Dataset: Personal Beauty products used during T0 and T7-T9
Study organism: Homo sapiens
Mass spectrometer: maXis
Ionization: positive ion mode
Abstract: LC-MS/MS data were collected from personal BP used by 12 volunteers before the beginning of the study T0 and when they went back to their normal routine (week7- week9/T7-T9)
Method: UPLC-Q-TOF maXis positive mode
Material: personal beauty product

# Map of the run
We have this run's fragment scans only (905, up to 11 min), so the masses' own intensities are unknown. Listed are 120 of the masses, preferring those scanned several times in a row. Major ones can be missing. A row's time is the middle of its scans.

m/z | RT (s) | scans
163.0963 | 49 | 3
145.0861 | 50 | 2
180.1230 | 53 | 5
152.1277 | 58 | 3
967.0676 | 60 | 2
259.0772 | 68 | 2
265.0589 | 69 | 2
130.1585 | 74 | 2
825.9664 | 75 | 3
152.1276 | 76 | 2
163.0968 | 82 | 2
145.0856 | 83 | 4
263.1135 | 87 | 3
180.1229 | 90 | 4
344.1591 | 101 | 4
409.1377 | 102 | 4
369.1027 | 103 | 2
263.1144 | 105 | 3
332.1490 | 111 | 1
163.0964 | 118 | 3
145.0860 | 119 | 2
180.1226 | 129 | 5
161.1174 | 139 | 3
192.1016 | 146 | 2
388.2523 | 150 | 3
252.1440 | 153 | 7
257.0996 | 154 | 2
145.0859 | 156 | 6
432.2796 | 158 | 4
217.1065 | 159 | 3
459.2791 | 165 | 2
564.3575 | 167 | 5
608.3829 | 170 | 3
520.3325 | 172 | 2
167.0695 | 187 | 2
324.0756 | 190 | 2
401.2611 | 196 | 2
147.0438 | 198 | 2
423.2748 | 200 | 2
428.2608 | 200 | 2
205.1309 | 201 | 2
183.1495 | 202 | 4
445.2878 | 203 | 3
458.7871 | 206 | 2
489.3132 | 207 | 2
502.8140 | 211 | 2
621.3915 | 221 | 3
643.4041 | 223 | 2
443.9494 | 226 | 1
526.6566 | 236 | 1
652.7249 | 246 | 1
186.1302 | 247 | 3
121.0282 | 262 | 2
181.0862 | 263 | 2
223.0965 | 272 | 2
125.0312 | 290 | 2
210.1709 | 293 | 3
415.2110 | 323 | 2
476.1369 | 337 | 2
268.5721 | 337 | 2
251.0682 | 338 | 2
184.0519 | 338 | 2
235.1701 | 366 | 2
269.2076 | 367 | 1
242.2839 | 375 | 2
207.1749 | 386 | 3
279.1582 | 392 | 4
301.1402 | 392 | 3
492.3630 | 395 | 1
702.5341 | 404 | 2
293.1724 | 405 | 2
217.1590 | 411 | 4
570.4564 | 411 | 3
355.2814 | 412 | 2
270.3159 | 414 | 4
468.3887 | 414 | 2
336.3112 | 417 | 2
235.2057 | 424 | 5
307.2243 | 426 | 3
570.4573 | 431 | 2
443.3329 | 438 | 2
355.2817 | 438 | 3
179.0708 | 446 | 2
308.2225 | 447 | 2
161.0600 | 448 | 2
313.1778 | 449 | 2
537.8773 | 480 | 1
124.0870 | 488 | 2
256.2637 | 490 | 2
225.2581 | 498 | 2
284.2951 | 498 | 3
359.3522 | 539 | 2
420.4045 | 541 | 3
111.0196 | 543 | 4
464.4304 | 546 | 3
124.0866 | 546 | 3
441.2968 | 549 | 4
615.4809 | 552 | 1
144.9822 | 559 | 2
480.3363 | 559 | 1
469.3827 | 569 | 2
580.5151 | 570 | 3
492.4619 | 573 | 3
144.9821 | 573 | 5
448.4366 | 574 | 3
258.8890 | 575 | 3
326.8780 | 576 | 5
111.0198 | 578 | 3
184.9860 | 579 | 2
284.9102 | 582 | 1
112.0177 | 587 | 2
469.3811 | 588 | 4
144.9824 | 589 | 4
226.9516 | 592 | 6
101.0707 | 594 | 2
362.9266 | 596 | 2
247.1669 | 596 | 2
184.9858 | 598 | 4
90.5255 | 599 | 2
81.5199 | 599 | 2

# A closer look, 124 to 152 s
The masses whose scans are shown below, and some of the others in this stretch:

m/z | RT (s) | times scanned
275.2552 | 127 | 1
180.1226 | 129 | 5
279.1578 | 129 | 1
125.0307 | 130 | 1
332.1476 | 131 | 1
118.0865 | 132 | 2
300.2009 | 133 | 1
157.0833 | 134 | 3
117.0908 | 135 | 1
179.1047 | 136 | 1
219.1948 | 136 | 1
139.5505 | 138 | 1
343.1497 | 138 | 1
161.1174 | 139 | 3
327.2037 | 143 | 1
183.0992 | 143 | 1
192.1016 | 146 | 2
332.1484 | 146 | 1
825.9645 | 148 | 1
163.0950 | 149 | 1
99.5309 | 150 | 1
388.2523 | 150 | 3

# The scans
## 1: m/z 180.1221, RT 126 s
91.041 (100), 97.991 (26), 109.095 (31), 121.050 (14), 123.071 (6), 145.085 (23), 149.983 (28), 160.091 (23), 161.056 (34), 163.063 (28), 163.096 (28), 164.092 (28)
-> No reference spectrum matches. No confident formula. Neutral losses: NH3 to 163.096, H2O + NH3 to 145.085.

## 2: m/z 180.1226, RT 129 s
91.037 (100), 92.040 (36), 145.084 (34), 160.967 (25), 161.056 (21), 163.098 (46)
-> Ion formula probably C7H18NO4+. Some main peaks are unassigned, so the spectrum may be mixed.

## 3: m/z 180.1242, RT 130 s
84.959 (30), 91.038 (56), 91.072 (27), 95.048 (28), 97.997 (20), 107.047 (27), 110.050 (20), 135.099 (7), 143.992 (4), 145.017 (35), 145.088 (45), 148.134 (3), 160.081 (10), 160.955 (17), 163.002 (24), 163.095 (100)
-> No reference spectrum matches. No confident formula. Neutral losses: H2O + NH3 to 145.088. Fragments with one fitting formula: 91.038 C3H7O3+.

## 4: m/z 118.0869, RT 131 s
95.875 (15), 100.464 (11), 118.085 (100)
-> Ion formula C5H12NO2+; adduct and structure open. This scan alone may not settle the call.

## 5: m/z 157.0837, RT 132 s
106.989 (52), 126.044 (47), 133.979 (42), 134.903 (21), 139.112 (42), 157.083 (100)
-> Ion formula probably C6H14NaO3+. Another ion of the same compound would help confirm this. Some main peaks are unassigned, so the spectrum may be mixed.

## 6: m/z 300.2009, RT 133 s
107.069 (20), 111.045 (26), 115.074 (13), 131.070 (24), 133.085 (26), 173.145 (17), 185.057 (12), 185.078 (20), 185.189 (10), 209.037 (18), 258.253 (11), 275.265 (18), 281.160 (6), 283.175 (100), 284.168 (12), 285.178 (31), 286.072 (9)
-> Likely Hexaethylene glycol, OCCOCCOCCOCCOCCOCCO (C12H26O7, [M+NH4]+). Confidence 0.87. Class: Organooxygen compounds. This scan alone may not settle the call.
Candidates for C12H26O7 [M+NH4]+, with the chance of each:
Hexaethylene glycol, OCCOCCOCCOCCOCCOCCO: 87%
something else: 13%
Peak formulas, by exact mass:
284.168: C11H26NO7+
283.175: C12H27O7+
133.085: C6H13O3+
131.070: C6H11O3+
111.045: C6H7O2+
107.069: C4H11O3+

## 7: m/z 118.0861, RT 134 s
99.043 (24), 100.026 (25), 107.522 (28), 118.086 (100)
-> Ion formula probably C5H12NO2+. This scan alone may not settle the call.

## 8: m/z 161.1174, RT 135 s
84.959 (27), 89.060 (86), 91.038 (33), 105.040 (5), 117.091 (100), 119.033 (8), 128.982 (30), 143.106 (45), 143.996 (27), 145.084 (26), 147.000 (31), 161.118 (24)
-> Likely formula C8H16O3 ([M+H]+, ion C8H17O3+). Confidence 0.82.
Peak formulas, by exact mass:
161.118: precursor
143.106: C8H15O2+
117.091: C6H13O2+
91.038: C3H7O3+
89.060: C4H9O2+

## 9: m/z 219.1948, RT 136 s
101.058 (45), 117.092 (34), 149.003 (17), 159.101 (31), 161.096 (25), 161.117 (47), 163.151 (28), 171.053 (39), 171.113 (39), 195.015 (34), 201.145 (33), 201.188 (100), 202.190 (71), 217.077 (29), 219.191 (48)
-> Ion formula probably C12H27O3+. This scan alone may not settle the call. Some main peaks are unassigned, so the spectrum may be mixed.

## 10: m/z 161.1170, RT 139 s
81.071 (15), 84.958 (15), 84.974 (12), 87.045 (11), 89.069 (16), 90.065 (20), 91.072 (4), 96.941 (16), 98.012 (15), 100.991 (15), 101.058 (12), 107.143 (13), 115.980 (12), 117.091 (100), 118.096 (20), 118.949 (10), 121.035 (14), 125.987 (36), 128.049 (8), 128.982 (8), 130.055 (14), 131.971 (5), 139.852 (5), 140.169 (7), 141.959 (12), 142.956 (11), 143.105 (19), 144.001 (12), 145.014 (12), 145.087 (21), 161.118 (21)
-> Ion formula probably C8H17O3+. Some main peaks are unassigned, so the spectrum may be mixed.

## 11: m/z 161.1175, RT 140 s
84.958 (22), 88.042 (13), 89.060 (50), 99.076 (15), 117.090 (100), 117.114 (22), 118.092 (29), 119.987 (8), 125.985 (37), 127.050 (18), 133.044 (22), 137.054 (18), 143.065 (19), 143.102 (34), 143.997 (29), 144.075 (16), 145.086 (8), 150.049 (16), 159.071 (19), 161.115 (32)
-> Ion formula probably C8H17O3+. Some main peaks are unassigned, so the spectrum may be mixed.

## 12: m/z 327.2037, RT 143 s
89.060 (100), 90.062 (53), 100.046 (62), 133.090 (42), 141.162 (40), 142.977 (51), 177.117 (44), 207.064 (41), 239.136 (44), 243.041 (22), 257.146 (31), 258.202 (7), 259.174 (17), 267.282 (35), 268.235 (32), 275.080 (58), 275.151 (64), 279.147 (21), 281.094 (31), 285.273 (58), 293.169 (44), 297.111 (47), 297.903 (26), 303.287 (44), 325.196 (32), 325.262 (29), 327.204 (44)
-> Ion formula C14H31O8+; adduct and structure open. This scan alone may not settle the call. Some main peaks are unassigned, so the spectrum may be mixed.

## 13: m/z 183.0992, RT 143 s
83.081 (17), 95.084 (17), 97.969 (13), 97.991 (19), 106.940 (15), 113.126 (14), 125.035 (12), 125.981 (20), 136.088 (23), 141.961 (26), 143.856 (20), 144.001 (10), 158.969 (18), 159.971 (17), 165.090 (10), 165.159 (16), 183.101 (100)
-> Elutes with scan 8, and the two masses fit one molecule, C8H16O3, as [M+H]+ there and [M+Na]+ here. The ion is then C8H16NaO3+.

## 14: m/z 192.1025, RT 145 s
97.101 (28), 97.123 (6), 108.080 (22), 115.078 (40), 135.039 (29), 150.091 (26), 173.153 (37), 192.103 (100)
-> Ion formula probably C11H14NO2+. The call may need more than this one scan.

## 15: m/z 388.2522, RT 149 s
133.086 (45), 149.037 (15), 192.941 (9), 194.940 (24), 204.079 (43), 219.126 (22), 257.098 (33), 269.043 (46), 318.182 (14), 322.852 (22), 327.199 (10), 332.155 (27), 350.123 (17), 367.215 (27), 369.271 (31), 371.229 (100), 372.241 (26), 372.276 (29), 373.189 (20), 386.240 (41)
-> Ion formula probably C16H38NO9+. This scan alone may not settle the call. Some main peaks are unassigned, so the spectrum may be mixed.

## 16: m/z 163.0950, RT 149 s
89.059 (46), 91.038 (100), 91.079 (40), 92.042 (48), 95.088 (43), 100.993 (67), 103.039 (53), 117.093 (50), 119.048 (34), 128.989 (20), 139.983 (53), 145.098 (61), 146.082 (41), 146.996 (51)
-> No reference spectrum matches. No confident formula. Fragments with one fitting formula: 103.039 C4H7O3+, 91.038 C3H7O3+, 89.059 C4H9O2+.

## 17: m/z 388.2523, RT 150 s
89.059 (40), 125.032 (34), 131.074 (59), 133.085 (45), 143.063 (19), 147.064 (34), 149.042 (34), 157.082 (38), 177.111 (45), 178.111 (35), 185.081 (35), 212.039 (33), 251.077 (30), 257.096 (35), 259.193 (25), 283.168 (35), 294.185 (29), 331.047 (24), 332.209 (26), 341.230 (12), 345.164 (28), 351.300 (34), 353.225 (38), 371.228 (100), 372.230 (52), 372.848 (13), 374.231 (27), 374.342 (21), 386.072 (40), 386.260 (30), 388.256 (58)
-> Ion formula probably C16H38NO9+. This scan alone may not settle the call. Some main peaks are unassigned, so the spectrum may be mixed.

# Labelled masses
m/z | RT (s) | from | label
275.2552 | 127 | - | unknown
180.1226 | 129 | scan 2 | tentatively C7H18NO4+ (the spectrum may be mixed)
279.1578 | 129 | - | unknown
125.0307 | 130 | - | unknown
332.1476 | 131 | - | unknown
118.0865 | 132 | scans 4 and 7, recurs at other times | probably C5H12NO2+ (perhaps background, or a peak's tail)
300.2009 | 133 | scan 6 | likely Hexaethylene glycol, C12H26O7 [M+NH4]+, usually a lab contaminant
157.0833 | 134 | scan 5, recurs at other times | tentatively C6H14NaO3+ (the spectrum may be mixed) (perhaps background, or a peak's tail)
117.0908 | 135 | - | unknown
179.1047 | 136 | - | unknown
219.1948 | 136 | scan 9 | tentatively C12H27O3+ (the spectrum may be mixed)
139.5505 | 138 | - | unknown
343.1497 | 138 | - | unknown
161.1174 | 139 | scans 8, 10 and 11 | probably C8H16O3 [M+H]+
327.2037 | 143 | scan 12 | probably C14H31O8+ (the spectrum may be mixed)
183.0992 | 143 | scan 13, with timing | probably [M+Na]+ of the molecule that gives 161.1174 (C8H16O3)
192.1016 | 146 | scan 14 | tentatively C11H14NO2+
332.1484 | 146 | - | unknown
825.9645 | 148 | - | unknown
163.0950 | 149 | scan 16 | unknown
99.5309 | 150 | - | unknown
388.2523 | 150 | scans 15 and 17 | tentatively C16H38NO9+ (the spectrum may be mixed)

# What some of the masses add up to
- At 139 s, 2 masses probably come from one molecule, C8H16O3: 161.1174 [M+H]+ and 183.0992 [M+Na]+.